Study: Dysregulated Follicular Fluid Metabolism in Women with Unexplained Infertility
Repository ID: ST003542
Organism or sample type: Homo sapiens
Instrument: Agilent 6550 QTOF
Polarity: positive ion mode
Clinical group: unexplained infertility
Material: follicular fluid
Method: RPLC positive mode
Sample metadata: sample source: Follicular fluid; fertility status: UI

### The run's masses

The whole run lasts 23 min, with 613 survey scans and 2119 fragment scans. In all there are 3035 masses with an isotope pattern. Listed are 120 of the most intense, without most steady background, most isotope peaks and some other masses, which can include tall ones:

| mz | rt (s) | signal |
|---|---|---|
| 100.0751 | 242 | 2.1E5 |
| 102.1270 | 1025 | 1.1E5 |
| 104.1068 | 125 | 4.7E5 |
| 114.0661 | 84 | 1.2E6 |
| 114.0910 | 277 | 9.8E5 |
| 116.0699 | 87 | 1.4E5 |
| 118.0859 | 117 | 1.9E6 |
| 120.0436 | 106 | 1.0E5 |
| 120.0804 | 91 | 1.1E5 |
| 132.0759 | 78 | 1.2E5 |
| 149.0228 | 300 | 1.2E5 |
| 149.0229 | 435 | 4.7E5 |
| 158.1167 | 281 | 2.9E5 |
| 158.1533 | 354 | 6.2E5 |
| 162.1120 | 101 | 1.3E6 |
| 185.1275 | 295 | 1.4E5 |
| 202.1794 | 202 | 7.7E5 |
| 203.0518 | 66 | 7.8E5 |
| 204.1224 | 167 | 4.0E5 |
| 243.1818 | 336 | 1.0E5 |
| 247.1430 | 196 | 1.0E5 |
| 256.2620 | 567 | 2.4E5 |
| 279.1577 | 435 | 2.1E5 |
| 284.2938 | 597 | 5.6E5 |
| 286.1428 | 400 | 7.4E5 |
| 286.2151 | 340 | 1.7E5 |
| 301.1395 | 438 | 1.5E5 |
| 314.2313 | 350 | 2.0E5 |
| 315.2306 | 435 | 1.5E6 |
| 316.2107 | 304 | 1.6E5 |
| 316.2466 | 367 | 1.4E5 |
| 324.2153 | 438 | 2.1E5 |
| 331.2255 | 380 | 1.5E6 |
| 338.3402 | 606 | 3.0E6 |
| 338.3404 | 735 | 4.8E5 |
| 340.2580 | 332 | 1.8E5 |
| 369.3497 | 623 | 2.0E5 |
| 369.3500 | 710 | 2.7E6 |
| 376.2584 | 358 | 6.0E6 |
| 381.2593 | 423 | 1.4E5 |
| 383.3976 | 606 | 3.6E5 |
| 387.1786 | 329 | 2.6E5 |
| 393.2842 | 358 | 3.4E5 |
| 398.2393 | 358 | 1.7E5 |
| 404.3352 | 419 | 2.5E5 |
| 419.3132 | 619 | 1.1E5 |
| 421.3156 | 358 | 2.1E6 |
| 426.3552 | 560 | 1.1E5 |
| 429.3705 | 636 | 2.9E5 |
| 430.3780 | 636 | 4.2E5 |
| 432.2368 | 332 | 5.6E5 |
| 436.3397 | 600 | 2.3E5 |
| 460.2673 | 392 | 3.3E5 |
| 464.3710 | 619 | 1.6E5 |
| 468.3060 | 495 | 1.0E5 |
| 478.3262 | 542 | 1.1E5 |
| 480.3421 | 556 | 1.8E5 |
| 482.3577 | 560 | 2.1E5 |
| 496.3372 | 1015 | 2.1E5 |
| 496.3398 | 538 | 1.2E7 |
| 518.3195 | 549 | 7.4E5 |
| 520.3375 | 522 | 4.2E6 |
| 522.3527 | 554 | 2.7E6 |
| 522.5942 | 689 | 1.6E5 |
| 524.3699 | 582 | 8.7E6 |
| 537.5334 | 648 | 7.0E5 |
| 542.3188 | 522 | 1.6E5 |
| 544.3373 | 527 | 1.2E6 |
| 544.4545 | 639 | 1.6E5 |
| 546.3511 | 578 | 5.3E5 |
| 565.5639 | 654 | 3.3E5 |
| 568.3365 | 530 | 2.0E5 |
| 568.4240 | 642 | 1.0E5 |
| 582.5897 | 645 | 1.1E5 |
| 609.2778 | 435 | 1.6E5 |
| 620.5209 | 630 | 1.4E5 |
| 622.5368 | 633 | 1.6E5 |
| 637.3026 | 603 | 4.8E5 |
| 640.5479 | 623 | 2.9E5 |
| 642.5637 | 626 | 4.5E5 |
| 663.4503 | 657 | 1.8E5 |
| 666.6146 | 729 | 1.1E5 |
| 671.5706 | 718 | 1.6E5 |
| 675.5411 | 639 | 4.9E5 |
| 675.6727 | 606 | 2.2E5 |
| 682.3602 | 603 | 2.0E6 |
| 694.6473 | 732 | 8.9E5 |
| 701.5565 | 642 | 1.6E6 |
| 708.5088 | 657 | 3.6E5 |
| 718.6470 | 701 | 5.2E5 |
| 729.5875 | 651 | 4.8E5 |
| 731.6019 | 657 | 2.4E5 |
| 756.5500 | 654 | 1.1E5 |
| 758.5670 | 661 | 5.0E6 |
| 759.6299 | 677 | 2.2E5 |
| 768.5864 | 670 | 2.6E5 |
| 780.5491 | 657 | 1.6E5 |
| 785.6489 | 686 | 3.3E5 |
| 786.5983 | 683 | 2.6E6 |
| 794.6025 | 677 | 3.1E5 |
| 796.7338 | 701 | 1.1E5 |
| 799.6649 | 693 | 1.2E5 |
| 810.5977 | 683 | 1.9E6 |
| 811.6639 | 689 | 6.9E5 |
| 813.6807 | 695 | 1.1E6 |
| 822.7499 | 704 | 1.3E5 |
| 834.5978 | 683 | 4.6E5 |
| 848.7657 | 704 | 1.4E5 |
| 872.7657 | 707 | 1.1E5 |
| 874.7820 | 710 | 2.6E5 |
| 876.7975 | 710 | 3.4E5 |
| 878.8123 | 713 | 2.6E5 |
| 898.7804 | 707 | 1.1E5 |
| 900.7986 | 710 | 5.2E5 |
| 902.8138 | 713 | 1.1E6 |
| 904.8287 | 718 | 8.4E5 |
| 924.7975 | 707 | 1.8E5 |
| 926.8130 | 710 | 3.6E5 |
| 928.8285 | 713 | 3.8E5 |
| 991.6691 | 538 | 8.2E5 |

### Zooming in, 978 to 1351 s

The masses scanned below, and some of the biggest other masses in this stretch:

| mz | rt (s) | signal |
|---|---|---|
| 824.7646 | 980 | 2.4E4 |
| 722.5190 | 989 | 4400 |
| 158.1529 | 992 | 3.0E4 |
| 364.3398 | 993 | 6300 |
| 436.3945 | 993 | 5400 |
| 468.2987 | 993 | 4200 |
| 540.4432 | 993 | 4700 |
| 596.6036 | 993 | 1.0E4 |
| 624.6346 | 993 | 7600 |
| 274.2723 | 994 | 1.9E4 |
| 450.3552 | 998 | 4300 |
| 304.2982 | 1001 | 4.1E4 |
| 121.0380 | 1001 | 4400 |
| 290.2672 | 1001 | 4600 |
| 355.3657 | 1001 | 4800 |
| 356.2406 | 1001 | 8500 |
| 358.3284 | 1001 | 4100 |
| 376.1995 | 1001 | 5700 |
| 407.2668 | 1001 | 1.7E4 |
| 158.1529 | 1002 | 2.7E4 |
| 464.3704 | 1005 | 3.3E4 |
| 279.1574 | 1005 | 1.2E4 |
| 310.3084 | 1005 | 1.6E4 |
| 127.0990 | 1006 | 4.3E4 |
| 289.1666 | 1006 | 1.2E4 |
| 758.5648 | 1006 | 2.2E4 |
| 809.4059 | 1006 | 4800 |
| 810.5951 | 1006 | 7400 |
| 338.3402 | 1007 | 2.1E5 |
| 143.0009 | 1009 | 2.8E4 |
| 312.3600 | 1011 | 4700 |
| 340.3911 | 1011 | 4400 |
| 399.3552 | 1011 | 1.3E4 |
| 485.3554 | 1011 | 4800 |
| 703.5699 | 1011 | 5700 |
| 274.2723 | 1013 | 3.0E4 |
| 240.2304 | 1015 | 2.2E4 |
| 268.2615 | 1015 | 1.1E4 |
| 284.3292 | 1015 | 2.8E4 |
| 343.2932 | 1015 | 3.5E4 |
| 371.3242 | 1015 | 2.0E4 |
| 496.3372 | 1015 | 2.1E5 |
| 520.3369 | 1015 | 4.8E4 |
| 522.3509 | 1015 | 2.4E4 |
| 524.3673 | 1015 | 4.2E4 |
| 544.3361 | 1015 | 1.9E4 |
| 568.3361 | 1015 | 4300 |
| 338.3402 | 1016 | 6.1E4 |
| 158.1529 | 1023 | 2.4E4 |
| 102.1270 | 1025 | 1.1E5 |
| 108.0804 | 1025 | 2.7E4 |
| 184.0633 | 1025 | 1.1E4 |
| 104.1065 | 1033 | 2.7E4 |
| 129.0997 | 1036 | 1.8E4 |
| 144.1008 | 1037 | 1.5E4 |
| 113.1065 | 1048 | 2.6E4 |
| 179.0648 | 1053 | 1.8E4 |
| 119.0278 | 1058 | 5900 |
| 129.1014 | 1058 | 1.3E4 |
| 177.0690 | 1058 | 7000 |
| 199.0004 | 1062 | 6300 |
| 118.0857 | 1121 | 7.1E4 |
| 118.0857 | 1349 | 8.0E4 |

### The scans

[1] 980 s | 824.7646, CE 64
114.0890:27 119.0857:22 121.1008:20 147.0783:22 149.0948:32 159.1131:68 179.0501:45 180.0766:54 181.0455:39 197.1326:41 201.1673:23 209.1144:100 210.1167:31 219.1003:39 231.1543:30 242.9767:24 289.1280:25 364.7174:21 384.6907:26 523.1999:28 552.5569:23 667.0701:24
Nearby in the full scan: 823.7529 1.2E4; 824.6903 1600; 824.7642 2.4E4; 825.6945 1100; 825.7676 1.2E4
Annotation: By mass alone: 149.0948 C10H13O+, 121.1008 C9H13+.

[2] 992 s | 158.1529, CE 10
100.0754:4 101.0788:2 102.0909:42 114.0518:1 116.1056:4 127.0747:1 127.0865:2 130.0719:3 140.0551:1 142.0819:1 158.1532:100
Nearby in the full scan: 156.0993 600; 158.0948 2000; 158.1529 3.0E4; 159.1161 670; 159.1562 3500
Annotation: C9H20NO+; most likely C9H19NO as [M+H]+. No structure assigned. Estimated probability 0.96.
Peak assignments:
  m/z 100.0754 C5H10NO+ (loss of C4H10)
  m/z 102.0909 C5H12NO+ (loss of C4H8)
  m/z 116.1056 C6H14NO+ (loss of C3H6)
  m/z 158.1532 precursor

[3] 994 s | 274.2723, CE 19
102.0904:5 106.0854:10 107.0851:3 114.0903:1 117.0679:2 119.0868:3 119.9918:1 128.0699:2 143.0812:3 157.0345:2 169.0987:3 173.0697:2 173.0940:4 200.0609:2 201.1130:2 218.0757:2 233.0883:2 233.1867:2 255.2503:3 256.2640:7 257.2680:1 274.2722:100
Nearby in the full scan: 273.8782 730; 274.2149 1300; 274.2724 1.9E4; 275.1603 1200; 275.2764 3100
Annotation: Best ion formula, uncertain: C16H36NO2+.

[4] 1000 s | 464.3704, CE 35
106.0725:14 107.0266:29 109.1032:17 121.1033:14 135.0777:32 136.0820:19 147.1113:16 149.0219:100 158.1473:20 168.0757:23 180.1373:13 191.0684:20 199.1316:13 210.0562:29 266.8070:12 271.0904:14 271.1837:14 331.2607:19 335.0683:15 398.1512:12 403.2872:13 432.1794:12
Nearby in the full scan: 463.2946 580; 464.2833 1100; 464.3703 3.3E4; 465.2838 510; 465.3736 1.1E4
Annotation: Best ion formula, uncertain: C28H50NO4+. Some main peaks are unassigned, so the spectrum may be mixed.

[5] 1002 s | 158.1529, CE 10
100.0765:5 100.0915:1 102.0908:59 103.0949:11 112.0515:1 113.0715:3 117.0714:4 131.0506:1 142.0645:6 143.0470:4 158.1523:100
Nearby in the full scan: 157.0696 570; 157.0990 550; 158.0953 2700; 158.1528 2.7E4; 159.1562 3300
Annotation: Best ion formula, uncertain: C9H20NO+. Estimated probability 0.76.
Peak assignments:
  m/z 102.0908 C5H12NO+ (loss of C4H8)
  m/z 158.1523 precursor

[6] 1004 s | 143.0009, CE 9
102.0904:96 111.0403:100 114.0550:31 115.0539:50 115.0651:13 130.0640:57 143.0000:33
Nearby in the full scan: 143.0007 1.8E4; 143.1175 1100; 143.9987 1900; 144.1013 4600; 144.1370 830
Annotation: Unknown.

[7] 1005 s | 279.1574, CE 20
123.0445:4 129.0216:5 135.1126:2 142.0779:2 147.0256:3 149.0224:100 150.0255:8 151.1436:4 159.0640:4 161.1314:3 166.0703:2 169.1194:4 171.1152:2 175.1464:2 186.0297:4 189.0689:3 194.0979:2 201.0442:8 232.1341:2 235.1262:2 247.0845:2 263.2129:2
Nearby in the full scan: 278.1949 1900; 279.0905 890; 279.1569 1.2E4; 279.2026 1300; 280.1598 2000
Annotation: C16H23O4+; most likely C16H22O4 as [M+H]+. No structure assigned. Estimated probability 0.90. Likely class: Benzene and substituted derivatives.
Peak assignments:
  m/z 149.0224 C8H5O3+

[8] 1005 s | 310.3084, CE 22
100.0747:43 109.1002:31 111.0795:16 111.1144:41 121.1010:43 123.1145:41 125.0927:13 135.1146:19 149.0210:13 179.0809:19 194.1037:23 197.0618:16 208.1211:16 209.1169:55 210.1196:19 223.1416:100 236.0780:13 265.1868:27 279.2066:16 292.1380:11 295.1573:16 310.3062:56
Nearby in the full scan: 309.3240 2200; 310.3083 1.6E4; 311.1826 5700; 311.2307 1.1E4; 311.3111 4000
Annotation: By mass alone: 111.0795 C7H11O+, 109.1002 C8H13+, 100.0747 C5H10NO+.

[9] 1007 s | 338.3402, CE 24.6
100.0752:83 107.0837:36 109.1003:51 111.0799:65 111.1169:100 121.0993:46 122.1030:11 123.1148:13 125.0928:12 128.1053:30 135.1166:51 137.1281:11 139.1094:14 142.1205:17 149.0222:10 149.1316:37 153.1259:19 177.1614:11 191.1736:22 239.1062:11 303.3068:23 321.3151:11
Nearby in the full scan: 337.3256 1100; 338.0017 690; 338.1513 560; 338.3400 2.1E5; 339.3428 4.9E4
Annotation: Composition C22H44NO+; not identified further. A better scan would help confirm this. Estimated probability 0.96.
Peak assignments:
  m/z 100.0752 C5H10NO+
  m/z 109.1003 C8H13+
  m/z 111.0799 C7H11O+
  m/z 111.1169 C8H15+
  m/z 128.1053 C7H14NO+
  m/z 135.1166 C10H15+
  m/z 149.1316 C11H17+
  m/z 153.1259 C10H17O+

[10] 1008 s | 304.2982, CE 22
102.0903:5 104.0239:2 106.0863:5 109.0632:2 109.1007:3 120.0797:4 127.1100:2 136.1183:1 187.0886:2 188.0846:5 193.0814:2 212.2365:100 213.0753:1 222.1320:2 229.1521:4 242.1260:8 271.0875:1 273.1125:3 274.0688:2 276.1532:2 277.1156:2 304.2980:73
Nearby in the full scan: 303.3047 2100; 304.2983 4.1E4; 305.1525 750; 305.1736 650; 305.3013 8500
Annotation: [M]+ of C21H38N; a weak lead is Benzododecinium, CCCCCCCCCCCC[N+](C)(C)Cc1ccccc1 or something close to it. Estimated probability 0.65. Likely class: Benzene and substituted derivatives.
Peak assignments:
  m/z 120.0797 C8H10N+
  m/z 212.2365 C14H30N+ (loss of C7H8)
  m/z 304.2980 precursor
Candidates for C21H38N [M]+, with the chance of each:
  43% Benzododecinium, CCCCCCCCCCCC[N+](C)(C)Cc1ccccc1
  4% benzyl-decyl-diethylazanium, CCCCCCCCCC[N+](CC)(CC)Cc1ccccc1
  53% other

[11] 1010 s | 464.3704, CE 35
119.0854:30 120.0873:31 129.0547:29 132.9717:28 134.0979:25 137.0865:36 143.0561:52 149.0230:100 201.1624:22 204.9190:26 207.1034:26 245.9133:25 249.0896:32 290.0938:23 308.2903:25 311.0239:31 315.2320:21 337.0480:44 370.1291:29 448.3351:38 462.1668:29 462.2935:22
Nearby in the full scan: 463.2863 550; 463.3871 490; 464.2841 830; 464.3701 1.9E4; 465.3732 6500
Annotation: Best ion formula, uncertain: C28H50NO4+. Some main peaks are unassigned, so the spectrum may be mixed.

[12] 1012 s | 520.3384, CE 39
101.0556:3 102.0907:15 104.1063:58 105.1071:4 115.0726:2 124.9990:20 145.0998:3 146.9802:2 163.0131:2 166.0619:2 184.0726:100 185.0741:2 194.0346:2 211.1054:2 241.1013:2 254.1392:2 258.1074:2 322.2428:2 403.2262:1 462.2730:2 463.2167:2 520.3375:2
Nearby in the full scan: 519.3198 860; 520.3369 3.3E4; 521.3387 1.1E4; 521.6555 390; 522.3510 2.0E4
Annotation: Fragments are those of a lysophosphatidylcholine. Mass fits LPC 18:2, C26H50NO7P, as [M+H]+. The chain is known only by its carbons and double bonds.
Peak assignments:
  m/z 102.0907 C5H12NO+
  m/z 104.1063 C5H14NO+
  m/z 124.9990 C2H6O4P+
  m/z 184.0726 C5H15NO4P+
  m/z 520.3375 precursor

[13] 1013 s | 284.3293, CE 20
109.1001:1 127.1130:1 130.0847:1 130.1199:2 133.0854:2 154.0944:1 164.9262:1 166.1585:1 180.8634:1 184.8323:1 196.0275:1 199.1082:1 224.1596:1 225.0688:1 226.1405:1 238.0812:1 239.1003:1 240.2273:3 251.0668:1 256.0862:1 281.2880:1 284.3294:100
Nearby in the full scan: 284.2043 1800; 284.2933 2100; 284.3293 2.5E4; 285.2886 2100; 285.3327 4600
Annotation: No annotation.

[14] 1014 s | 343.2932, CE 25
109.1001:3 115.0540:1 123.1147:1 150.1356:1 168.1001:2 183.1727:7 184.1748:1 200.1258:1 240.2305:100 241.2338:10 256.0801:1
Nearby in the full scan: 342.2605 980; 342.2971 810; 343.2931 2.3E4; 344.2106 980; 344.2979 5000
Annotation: Composition C19H39N2O3+; not identified further. Estimated probability 1.00. Likely class: Carboxylic acids and derivatives.
Peak assignments:
  m/z 183.1727 C12H23O+
  m/z 240.2305 C15H30NO+

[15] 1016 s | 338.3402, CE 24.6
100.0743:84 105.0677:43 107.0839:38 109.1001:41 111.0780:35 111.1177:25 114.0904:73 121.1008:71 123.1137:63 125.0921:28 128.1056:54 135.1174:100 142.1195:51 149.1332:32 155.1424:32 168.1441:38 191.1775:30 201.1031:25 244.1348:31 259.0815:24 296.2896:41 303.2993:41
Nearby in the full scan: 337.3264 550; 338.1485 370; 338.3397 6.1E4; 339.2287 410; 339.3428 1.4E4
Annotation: By mass alone: 155.1424 C10H19O+, 121.1008 C9H13+, 114.0904 C6H12NO+, 109.1001 C8H13+.

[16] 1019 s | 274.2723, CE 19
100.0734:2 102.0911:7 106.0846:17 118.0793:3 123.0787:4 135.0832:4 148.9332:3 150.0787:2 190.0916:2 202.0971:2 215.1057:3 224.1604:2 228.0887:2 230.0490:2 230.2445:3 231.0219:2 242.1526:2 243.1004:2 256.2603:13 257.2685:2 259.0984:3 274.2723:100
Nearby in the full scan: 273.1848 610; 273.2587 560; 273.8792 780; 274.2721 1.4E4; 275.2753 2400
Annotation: Composition C16H36NO2+; not identified further. A better scan would help confirm this.

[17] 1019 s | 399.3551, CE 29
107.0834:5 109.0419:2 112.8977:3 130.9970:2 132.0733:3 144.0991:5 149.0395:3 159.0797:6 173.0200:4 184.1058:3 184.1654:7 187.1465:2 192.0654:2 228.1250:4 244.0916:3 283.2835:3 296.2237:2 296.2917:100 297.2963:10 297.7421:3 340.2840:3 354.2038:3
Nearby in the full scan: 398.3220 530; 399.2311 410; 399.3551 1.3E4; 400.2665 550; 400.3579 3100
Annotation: Best ion formula, uncertain: C23H47N2O3+. Some main peaks are unassigned, so the spectrum may be mixed.

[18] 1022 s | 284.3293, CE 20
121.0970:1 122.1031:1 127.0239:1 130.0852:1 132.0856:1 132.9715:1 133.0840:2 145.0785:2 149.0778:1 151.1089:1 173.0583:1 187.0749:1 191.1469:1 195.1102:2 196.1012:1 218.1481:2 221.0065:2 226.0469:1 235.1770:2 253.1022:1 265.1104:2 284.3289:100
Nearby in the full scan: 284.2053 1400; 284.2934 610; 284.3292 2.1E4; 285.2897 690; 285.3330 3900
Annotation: No confident match or formula.

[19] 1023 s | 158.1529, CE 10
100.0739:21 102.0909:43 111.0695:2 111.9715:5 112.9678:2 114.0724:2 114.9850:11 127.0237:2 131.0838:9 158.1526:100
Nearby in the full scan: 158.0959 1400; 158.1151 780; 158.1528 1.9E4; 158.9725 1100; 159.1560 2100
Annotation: Best ion formula, uncertain: C9H20NO+.

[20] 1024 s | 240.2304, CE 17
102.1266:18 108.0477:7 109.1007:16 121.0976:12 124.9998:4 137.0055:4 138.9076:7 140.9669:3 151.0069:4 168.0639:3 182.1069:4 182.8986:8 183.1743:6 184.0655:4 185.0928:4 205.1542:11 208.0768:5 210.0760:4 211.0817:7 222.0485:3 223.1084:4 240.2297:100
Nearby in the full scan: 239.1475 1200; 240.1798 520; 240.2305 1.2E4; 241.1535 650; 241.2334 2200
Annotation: Elutes with scan 14, which has this ion among its fragments, so it may be a piece formed before the scan. Going by this scan only: Composition C15H30NO+; not identified further. Possibly formed in the source.

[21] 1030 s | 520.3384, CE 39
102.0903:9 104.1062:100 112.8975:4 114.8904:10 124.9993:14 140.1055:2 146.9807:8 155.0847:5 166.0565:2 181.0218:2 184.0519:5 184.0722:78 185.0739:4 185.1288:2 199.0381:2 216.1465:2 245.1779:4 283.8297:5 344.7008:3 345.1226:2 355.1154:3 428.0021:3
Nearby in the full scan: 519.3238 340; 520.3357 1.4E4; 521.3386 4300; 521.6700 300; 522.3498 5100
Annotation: C26H51NO7P+; most likely C26H50NO7P as [M+H]+. No structure assigned. Estimated probability 0.92. Likely class: Glycerophospholipids.
Peak assignments:
  m/z 102.0903 C5H12NO+
  m/z 104.1062 C5H14NO+
  m/z 124.9993 C2H6O4P+
  m/z 155.0847 C12H11+
  m/z 184.0722 C5H15NO4P+

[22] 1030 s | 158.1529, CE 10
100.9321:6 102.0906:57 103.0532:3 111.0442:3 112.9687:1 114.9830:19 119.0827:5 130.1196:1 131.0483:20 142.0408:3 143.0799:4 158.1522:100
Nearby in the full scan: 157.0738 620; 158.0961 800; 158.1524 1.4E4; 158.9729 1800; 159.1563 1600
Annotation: Best ion formula, uncertain: C9H20NO+. A better scan would help confirm this. Estimated probability 0.81.
Peak assignments:
  m/z 102.0906 C5H12NO+ (loss of C4H8)
  m/z 158.1522 precursor

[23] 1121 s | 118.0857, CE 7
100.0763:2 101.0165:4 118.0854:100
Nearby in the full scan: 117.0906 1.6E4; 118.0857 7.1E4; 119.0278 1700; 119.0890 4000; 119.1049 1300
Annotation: Best ion formula, uncertain: C5H12NO2+.

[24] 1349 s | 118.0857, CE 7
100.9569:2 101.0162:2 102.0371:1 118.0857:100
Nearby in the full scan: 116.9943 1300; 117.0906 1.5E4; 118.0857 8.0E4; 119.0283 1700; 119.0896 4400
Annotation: Composition C5H12NO2+; not identified further.

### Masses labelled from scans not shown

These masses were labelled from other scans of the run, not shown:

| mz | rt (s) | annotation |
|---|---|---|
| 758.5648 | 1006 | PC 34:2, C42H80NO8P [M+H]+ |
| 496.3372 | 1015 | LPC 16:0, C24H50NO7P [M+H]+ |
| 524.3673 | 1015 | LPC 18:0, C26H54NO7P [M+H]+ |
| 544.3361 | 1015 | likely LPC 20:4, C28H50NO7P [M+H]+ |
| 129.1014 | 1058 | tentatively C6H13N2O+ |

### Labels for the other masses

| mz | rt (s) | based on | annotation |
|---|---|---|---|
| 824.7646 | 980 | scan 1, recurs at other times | unlabelled (perhaps background, or a peak's tail) |
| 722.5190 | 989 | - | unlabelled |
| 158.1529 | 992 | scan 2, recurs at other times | probably C9H19NO [M+H]+ (perhaps background, or a peak's tail) |
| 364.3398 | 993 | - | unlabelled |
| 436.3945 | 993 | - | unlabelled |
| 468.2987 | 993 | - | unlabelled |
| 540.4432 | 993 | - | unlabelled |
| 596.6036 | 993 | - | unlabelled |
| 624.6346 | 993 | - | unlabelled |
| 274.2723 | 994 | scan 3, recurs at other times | tentatively C16H36NO2+ (perhaps background, or a peak's tail) |
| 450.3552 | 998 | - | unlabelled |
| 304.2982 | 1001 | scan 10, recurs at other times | tentatively Benzododecinium or an isomer, C21H38N [M]+, usually a lab contaminant (perhaps background, or a peak's tail) |
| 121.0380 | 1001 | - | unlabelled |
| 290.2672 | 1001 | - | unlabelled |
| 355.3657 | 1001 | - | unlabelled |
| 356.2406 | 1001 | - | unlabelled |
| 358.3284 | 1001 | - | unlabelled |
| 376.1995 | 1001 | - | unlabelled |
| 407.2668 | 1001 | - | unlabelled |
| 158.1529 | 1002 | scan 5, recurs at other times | tentatively C9H20NO+ (perhaps background, or a peak's tail) |
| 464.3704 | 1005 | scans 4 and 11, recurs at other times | tentatively C28H50NO4+ (the spectrum may be mixed) (perhaps background, or a peak's tail) |
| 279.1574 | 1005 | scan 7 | probably C16H22O4 [M+H]+ |
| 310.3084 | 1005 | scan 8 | unlabelled |
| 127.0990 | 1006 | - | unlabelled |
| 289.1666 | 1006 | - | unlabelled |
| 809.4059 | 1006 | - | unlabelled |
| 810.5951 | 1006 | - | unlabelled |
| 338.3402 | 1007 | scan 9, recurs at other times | probably C22H44NO+ (perhaps background, or a peak's tail) |
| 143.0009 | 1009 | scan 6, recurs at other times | unlabelled (perhaps background, or a peak's tail) |
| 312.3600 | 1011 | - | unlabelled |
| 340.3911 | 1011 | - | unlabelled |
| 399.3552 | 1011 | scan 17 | tentatively C23H47N2O3+ (the spectrum may be mixed) |
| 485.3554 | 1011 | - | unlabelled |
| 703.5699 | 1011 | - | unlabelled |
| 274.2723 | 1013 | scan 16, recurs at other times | probably C16H36NO2+ (perhaps background, or a peak's tail) |
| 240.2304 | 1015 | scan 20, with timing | C15H30NO+, probably an in-source fragment of the molecule that gives 343.2932 (C19H39N2O3+) |
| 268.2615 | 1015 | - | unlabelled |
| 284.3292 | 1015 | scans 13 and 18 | unlabelled |
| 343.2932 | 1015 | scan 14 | C19H39N2O3+ |
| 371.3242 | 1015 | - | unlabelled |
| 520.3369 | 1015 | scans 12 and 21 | LPC 18:2, C26H50NO7P [M+H]+ |
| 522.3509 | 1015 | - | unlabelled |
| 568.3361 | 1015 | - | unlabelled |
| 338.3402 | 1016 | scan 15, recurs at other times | unlabelled (perhaps background, or a peak's tail) |
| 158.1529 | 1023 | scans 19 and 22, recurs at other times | tentatively C9H20NO+ (perhaps background, or a peak's tail) |
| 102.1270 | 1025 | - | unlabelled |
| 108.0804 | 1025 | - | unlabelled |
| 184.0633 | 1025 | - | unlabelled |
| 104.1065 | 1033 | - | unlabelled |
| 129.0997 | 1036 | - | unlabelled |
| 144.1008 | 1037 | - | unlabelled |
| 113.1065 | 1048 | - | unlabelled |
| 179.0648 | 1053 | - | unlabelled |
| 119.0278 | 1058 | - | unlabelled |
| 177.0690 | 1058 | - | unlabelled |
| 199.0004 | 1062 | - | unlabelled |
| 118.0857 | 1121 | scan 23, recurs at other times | tentatively C5H12NO2+ (perhaps background, or a peak's tail) |
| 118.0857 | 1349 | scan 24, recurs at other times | probably C5H12NO2+ (perhaps background, or a peak's tail) |